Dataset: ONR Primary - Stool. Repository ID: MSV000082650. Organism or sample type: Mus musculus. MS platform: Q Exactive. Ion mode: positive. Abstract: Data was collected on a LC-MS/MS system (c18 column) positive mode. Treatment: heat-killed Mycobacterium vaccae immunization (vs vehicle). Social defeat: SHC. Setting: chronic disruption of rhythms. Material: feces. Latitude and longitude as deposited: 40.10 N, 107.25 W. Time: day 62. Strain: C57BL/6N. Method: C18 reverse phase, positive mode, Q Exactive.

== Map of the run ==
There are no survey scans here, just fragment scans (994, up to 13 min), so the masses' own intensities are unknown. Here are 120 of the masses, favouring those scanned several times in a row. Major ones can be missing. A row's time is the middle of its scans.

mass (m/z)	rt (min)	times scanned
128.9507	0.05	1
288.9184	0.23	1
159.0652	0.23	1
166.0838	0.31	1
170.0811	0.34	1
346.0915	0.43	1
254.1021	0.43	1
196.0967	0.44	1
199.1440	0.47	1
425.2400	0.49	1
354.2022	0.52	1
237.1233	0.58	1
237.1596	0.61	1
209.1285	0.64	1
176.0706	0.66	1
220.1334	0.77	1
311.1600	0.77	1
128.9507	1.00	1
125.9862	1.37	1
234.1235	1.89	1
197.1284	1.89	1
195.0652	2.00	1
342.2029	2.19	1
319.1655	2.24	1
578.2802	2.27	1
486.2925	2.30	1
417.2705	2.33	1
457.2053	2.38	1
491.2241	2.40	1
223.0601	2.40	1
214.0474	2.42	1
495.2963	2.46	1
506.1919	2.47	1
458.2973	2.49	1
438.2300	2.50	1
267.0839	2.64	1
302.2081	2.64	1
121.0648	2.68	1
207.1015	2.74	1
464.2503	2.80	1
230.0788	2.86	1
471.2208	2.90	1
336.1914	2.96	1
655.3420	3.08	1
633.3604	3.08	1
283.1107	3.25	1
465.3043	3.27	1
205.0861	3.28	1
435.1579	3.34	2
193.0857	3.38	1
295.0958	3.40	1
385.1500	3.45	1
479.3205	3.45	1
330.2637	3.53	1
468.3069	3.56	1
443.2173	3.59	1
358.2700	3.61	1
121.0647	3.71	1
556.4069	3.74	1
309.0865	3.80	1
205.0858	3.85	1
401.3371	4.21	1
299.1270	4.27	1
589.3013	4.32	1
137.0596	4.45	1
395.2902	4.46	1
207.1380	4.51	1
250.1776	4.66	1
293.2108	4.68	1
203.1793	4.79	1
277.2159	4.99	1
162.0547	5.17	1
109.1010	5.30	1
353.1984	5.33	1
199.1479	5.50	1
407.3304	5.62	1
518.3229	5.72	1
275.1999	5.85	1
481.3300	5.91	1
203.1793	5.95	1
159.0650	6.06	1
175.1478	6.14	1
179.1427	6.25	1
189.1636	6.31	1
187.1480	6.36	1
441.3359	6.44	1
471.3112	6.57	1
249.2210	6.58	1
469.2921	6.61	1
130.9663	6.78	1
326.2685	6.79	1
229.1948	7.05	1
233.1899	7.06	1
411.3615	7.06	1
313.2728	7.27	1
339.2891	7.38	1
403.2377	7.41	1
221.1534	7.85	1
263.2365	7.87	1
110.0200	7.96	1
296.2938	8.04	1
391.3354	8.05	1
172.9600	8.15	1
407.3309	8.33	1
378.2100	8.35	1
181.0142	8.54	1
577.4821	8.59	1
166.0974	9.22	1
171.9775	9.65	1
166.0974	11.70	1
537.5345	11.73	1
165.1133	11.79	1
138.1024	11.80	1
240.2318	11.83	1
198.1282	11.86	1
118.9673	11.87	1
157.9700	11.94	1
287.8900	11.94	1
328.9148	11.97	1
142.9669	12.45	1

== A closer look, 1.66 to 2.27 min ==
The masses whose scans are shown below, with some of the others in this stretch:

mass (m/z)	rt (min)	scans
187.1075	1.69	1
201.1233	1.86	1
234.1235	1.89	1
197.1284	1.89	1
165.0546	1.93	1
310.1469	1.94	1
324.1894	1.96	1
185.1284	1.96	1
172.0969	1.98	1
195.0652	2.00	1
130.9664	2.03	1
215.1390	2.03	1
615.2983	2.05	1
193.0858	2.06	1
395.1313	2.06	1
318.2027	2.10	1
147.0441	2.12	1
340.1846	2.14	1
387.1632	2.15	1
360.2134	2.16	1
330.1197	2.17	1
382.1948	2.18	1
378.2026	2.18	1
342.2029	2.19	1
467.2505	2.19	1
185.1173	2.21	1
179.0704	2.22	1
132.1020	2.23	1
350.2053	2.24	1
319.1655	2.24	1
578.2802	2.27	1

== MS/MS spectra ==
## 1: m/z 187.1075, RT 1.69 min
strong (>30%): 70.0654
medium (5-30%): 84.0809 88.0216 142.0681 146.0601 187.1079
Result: Likely formula C8H14N2O3 ([M+H]+, ion C8H15N2O3+). (p = 0.94). Likely class: Carboxylic acids and derivatives.
Peak assignments:
  m/z 70.0654 C4H8N+
  m/z 84.0809 C5H10N+
  m/z 187.1079 C8H15N2O3+ (precursor)
Chance of each structure for C8H14N2O3 [M+H]+:
  H-pro-ala-oh, CC(NC(=O)C1CCCN1)C(=O)O (0.12)
  none of these (0.88)

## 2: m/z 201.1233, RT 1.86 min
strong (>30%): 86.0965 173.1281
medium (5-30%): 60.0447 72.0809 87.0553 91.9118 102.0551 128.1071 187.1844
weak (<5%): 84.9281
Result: Likely formula C9H16N2O3 ([M+H]+, ion C9H17N2O3+). (p = 0.86). Likely class: Carboxylic acids and derivatives.
Peak assignments:
  m/z 60.0447 C2H6NO+
  m/z 72.0809 C4H10N+
  m/z 86.0965 C5H12N+
  m/z 87.0553 C3H7N2O+
  m/z 102.0551 C4H8NO2+
  m/z 128.1071 C7H14NO+
  m/z 173.1281 C8H17N2O2+
Chance of each structure for C9H16N2O3 [M+H]+:
  Cyclo-(Ile-Ser), CCC(C)C1NC(=O)C(CO)NC1=O (0.26)
  CC(C)CC1N=C(O)C(CO)N=C1O (0.19)
  none of these (0.55)

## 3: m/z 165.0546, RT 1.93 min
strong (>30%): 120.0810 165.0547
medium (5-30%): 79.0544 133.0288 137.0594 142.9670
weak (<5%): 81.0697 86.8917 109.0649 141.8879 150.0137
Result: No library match. Formula: undetermined. Mass differences fit CO to 137.0594, CH4O to 133.0288, C3H2O3 to 79.0544. Low-mass fragments fit 109.0649 C7H9O+, 79.0544 C6H7+.

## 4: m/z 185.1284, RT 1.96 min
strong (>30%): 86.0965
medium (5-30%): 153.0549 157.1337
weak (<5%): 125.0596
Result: Composition C9H17N2O2+; not identified further. (p = 1.00). Likely class: Carboxylic acids and derivatives.
Peak assignments:
  m/z 86.0965 C5H12N+
  m/z 125.0596 C7H9O2+
  m/z 157.1337 C8H17N2O+

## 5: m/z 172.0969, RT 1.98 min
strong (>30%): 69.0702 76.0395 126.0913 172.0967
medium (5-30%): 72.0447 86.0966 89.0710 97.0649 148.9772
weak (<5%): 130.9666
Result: Composition C8H14NO3+; not identified further. (p = 1.00). Likely class: Carboxylic acids and derivatives.
Peak assignments:
  m/z 69.0702 C5H9+
  m/z 72.0447 C3H6NO+
  m/z 76.0395 C2H6NO2+
  m/z 86.0966 C5H12N+
  m/z 97.0649 C6H9O+
  m/z 126.0913 C7H12NO+
  m/z 172.0967 C8H14NO3+ (precursor)

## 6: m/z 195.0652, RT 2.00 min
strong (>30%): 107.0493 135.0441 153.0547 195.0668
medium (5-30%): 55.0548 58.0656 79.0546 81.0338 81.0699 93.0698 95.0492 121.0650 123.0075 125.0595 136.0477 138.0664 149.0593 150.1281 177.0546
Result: Likely formula C10H10O4 ([M+H]+, ion C10H11O4+). (p = 0.88).
Peak assignments:
  m/z 55.0548 C4H7+
  m/z 79.0546 C6H7+
  m/z 81.0338 C5H5O+
  m/z 81.0699 C6H9+
  m/z 93.0698 C7H9+
  m/z 95.0492 C6H7O+
  m/z 107.0493 C7H7O+
  m/z 121.0650 C8H9O+
  m/z 125.0595 C7H9O2+
  m/z 135.0441 C8H7O2+
  m/z 149.0593 C9H9O2+
  m/z 153.0547 C8H9O3+
  m/z 177.0546 C10H9O3+
  m/z 195.0668 C10H11O4+ (precursor)
Chance of each structure for C10H10O4 [M+H]+:
  Piperonyl acetate, CC(=O)OCc1ccc2c(c1)OCO2 (0.39)
  3,3a,5,6,7,8b-hexahydrofuro[3,2-b][1]benzofuran-2,8-dione, O=C1CC2OC3=C(C(=O)CCC3)C2O1 (0.11)
  [(3S)-6-hydroxy-2,3-dihydro-1-benzofuran-3-yl] acetate, CC(=O)OC1COc2cc(O)ccc21 (0.04)
  4-(3-methylfuran-2-yl)oxane-2,6-dione, Cc1ccoc1C1CC(=O)OC(=O)C1 (0.03)
  none of these (0.43)

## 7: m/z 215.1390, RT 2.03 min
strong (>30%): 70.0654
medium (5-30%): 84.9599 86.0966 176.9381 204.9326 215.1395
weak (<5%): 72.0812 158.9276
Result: Likely formula C10H18N2O3 ([M+H]+, ion C10H19N2O3+). (p = 0.92). Likely class: Carboxylic acids and derivatives.
Peak assignments:
  m/z 70.0654 C4H8N+
  m/z 72.0812 C4H10N+
  m/z 86.0966 C5H12N+
  m/z 215.1395 C10H19N2O3+ (precursor)

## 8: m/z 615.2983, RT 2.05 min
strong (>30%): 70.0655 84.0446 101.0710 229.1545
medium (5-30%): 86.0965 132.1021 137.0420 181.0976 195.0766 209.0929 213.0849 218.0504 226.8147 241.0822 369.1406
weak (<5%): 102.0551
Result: Likely formula C26H42N6O11 ([M+H]+, ion C26H43N6O11+). (p = 0.92).
Peak assignments:
  m/z 70.0655 C4H8N+
  m/z 84.0446 C4H6NO+
  m/z 86.0965 C5H12N+
  m/z 101.0710 C4H9N2O+
  m/z 102.0551 C4H8NO2+
  m/z 132.1021 C6H14NO2+
  m/z 181.0976 C9H13N2O2+
  m/z 195.0766 C9H11N2O3+
  m/z 209.0929 C10H13N2O3+
  m/z 218.0504 C4H12NO9+
  m/z 229.1545 C11H21N2O3+

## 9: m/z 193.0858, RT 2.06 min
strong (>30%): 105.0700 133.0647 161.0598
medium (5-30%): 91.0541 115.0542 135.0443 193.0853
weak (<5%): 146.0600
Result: Neutral formula C11H14O4 ([M+H-H2O]+); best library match Sinapyl alcohol, SMILES COc1cc(C=CCO)cc(OC)c1O. Belongs to Benzenoids / Phenols.
Peak assignments:
  m/z 91.0541 C7H7+ benzyl/tropylium
  m/z 105.0700 C8H9+
  m/z 115.0542 C9H7+
  m/z 133.0647 C9H9O+
  m/z 161.0598 C10H9O2+
  m/z 193.0853 C11H13O3+ (precursor)

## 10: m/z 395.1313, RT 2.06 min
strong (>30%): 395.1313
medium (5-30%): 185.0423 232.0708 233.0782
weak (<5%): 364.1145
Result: C17H24O9, seen as [M+Na]+. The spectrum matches Syringin, COc1cc(C=CCO)cc(OC)c1OC1OC(CO)C(O)C(O)C1O (MSI level 2). Stereochemistry is not determined. (Organooxygen compounds).
Peak assignments:
  m/z 185.0423 C6H10NaO5+
  m/z 232.0708 C11H13NaO4+•
  m/z 233.0782 C11H14NaO4+
  m/z 364.1145 C16H21NaO8+•
  m/z 395.1313 C17H24NaO9+ (precursor)

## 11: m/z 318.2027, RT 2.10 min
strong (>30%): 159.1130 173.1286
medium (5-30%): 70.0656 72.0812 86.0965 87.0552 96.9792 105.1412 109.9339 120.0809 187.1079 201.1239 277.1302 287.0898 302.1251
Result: Likely formula C14H27N3O5 ([M+H]+, ion C14H28N3O5+). (p = 0.95). Likely class: Carboxylic acids and derivatives.
Peak assignments:
  m/z 70.0656 C4H8N+
  m/z 72.0812 C4H10N+
  m/z 86.0965 C5H12N+
  m/z 87.0552 C3H7N2O+
  m/z 120.0809 C8H10N+
  m/z 159.1130 C7H15N2O2+
  m/z 173.1286 C8H17N2O2+
  m/z 187.1079 C8H15N2O3+
  m/z 201.1239 C9H17N2O3+
Chance of each structure for C14H27N3O5 [M+H]+:
  Ser-Val-Ile, CCC(C)C(NC(=O)C(NC(=O)C(N)CO)C(C)C)C(=O)O (0.20)
  Ser-Val-Leu, CC(C)CC(NC(=O)C(NC(=O)C(N)CO)C(C)C)C(=O)O (0.15)
  Ser-Leu-Val, CC(C)CC(NC(=O)C(N)CO)C(=O)NC(C(=O)O)C(C)C (0.07)
  none of these (0.58)

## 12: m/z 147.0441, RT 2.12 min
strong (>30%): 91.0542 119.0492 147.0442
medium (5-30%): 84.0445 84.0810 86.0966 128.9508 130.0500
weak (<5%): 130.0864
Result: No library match. Formula: undetermined. Mass differences fit CO to 119.0492. Low-mass fragments fit 91.0542 C7H7+, 84.0810 C5H10N+, 84.0445 C4H6NO+.

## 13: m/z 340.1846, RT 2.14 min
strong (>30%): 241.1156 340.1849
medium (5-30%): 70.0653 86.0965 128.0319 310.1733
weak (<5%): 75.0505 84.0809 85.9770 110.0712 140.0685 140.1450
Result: Appears at about the same time as scan 11, and together they fit one molecule, C14H27N3O5, as [M+H]+ there and [M+Na]+ here. That would make the ion C14H27N3NaO5+.
Peak assignments:
  m/z 70.0653 C4H8N+
  m/z 84.0809 C5H10N+
  m/z 86.0965 C5H12N+
  m/z 110.0712 C5H8N3+
  m/z 128.0319 C3H7NNaO3+
  m/z 140.0685 C5H11NNaO2+
  m/z 241.1156 C9H18N2NaO4+
  m/z 310.1733 C13H25N3NaO4+
  m/z 340.1849 C14H27N3NaO5+ (precursor)
Chance of each structure for C14H27N3O5 [M+Na]+:
  Ser-Ile-Val, CCC(C)C(NC(=O)C(N)CO)C(=O)NC(C(=O)O)C(C)C (0.06)
  Ser-Leu-Val, CC(C)CC(NC(=O)C(N)CO)C(=O)NC(C(=O)O)C(C)C (0.04)
  none of these (0.90)

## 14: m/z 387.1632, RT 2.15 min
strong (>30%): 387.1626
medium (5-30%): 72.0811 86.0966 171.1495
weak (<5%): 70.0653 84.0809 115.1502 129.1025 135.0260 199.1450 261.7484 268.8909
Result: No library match. Tentative formulas, best first: C12H28N4O8P+, score 0.13; C15H27N6O2S2+, score 0.08. Low-mass fragments fit 171.1495 C9H19N2O+, 129.1025 C6H13N2O+, 86.0966 C5H12N+, 84.0809 C5H10N+, 72.0811 C4H10N+, 70.0653 C4H8N+.

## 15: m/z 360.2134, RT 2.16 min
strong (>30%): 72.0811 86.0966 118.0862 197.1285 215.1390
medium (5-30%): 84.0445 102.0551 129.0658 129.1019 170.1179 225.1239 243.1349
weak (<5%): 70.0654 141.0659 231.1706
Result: [M+H]+ of C16H29N3O6; a weak lead is Glu-Ile-Val, CCC(C)C(NC(=O)C(N)CCC(=O)O)C(=O)NC(C(=O)O)C(C)C or something close to it. (p = 0.52). Likely class: Polypeptides.
Peak assignments:
  m/z 70.0654 C4H8N+
  m/z 72.0811 C4H10N+
  m/z 84.0445 C4H6NO+
  m/z 86.0966 C5H12N+
  m/z 102.0551 C4H8NO2+
  m/z 118.0862 C5H12NO2+
  m/z 129.0658 C5H9N2O2+
  m/z 129.1019 C6H13N2O+
  m/z 141.0659 C6H9N2O2+
  m/z 170.1179 C9H16NO2+
  m/z 197.1285 C10H17N2O2+
  m/z 215.1390 C10H19N2O3+
  m/z 225.1239 C11H17N2O3+
  m/z 231.1706 C11H23N2O3+
  m/z 243.1349 C11H19N2O4+
Chance of each structure for C16H29N3O6 [M+H]+:
  Glu-Ile-Val, CCC(C)C(NC(=O)C(N)CCC(=O)O)C(=O)NC(C(=O)O)C(C)C (0.34)
  Glu-Leu-Val, CC(C)CC(NC(=O)C(N)CCC(=O)O)C(=O)NC(C(=O)O)C(C)C (0.09)
  none of these (0.57)

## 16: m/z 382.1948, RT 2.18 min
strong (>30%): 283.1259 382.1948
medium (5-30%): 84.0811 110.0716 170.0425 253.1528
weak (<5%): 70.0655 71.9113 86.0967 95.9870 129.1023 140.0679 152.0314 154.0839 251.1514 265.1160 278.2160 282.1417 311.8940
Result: Elutes with scan 15, and together they fit one molecule, C16H29N3O6, as [M+H]+ there and [M+Na]+ here. So this ion is probably C16H29N3NaO6+.
Peak assignments:
  m/z 70.0655 C4H8N+
  m/z 84.0811 C5H10N+
  m/z 86.0967 C5H12N+
  m/z 110.0716 C5H8N3+
  m/z 129.1023 C6H13N2O+
  m/z 140.0679 C5H11NNaO2+
  m/z 152.0314 C5H7NNaO3+
  m/z 154.0839 C6H13NNaO2+
  m/z 170.0425 C5H9NNaO4+
  m/z 253.1528 C11H22N2NaO3+
  m/z 265.1160 C11H18N2NaO4+
  m/z 282.1417 C11H21N3NaO4+
  m/z 283.1259 C11H20N2NaO5+
  m/z 382.1948 C16H29N3NaO6+ (precursor)
Chance of each structure for C16H29N3O6 [M+Na]+:
  Glu-Ile-Val, CCC(C)C(NC(=O)C(N)CCC(=O)O)C(=O)NC(C(=O)O)C(C)C (0.07)
  Glu-Leu-Val, CC(C)CC(NC(=O)C(N)CCC(=O)O)C(=O)NC(C(=O)O)C(C)C (0.06)
  none of these (0.87)

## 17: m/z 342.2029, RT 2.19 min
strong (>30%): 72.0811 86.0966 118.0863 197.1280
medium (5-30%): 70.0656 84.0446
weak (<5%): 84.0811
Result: Comes out with scan 15, and together they fit one molecule, C16H29N3O6, as [M+H]+ there and [M+H-H2O]+ here. That would make the ion C16H28N3O5+.
Peak assignments:
  m/z 70.0656 C4H8N+
  m/z 72.0811 C4H10N+
  m/z 84.0446 C4H6NO+
  m/z 84.0811 C5H10N+
  m/z 86.0966 C5H12N+
  m/z 118.0863 C5H12NO2+
  m/z 197.1280 C10H17N2O2+
Chance of each structure:
  Glu-Ile-Val, CCC(C)C(NC(=O)C(N)CCC(=O)O)C(=O)NC(C(=O)O)C(C)C as [M+H-H2O]+ (0.11)
  CCC(C)C(NC(=O)C1CCC(=O)N1)C(=O)NC(C(=O)O)C(C)C as [M+H]+ (in silico) (0.09)
  none of these (0.80)

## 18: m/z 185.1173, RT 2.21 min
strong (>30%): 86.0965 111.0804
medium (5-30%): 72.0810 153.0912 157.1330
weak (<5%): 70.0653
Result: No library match. Formula: undetermined. Mass differences fit CH4O to 153.0912. Low-mass fragments fit 111.0804 C7H11O+.

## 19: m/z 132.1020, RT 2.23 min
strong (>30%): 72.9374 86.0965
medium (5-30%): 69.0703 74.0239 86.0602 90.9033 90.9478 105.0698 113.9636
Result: [M+H]+ of C6H13NO2; a weak lead is Isoleucine, CCC(C)C(N)C(=O)O or something close to it. (p = 0.58). Likely class: Carboxylic acids and derivatives. A better scan would help confirm this.
Peak assignments:
  m/z 69.0703 C5H9+
  m/z 74.0239 C2H4NO2+
  m/z 86.0602 C4H8NO+
  m/z 86.0965 C5H12N+

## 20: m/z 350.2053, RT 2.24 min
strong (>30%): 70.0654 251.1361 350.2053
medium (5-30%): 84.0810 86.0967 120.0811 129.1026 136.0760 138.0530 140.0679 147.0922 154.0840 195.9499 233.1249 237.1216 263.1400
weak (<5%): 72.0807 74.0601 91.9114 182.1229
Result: Likely formula C16H29N3O4 ([M+Na]+, ion C16H29N3NaO4+). (p = 0.96).
Peak assignments:
  m/z 70.0654 C4H8N+
  m/z 72.0807 C4H10N+
  m/z 74.0601 C3H8NO+
  m/z 84.0810 C5H10N+
  m/z 86.0967 C5H12N+
  m/z 120.0811 C8H10N+
  m/z 129.1026 C6H13N2O+
  m/z 136.0760 C8H10NO+
  m/z 138.0530 C5H9NNaO2+
  m/z 140.0679 C5H11NNaO2+
  m/z 147.0922 C9H11N2+
  m/z 154.0840 C6H13NNaO2+
  m/z 237.1216 C10H18N2NaO3+
  m/z 251.1361 C11H20N2NaO3+
  m/z 263.1400 C14H19N2O3+
  m/z 350.2053 C16H29N3NaO4+ (precursor)

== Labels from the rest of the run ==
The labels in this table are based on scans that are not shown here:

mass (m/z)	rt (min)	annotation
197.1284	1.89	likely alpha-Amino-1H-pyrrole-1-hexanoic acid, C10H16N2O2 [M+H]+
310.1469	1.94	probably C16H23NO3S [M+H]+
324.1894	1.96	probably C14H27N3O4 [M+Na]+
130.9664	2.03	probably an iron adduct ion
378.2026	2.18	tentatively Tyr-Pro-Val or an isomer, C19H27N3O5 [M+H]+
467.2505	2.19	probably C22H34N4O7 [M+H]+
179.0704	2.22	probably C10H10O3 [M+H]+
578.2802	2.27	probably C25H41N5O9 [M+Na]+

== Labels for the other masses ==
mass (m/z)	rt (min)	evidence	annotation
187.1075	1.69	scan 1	probably C8H14N2O3 [M+H]+
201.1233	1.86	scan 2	probably C9H16N2O3 [M+H]+
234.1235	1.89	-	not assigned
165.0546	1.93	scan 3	not assigned
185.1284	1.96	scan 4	C9H17N2O2+
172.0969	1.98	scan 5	C8H14NO3+
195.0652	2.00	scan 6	probably C10H10O4 [M+H]+
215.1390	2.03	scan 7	probably C10H18N2O3 [M+H]+
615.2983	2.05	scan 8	probably C26H42N6O11 [M+H]+
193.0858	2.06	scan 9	putatively Sinapyl alcohol, C11H14O4 [M+H-H2O]+
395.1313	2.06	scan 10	putatively Syringin or an isomer, C17H24O9 [M+Na]+
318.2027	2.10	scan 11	probably C14H27N3O5 [M+H]+
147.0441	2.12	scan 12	not assigned
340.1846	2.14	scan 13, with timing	probably [M+Na]+ of the molecule that gives 318.2027 (C14H27N3O5)
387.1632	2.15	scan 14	not assigned
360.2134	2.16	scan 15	tentatively Glu-Ile-Val or an isomer, C16H29N3O6 [M+H]+
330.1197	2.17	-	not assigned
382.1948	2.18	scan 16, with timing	probably [M+Na]+ of the molecule that gives 360.2134 (tentatively Glu-Ile-Val or an isomer)
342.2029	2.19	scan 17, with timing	probably [M+H-H2O]+ of the molecule that gives 360.2134 (tentatively Glu-Ile-Val or an isomer)
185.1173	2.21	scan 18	not assigned
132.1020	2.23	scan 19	tentatively Isoleucine or an isomer, C6H13NO2 [M+H]+
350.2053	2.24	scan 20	probably C16H29N3O4 [M+Na]+
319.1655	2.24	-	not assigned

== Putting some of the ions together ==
- At 2.10 min, 2 masses probably come from one molecule, C14H27N3O5: 318.2027 [M+H]+ and 340.1846 [M+Na]+.
- At 2.16 min, 3 masses probably come from one molecule, tentatively Glu-Ile-Val or an isomer (C16H29N3O6): 360.2134 [M+H]+, 382.1948 [M+Na]+ and 342.2029 [M+H-H2O]+.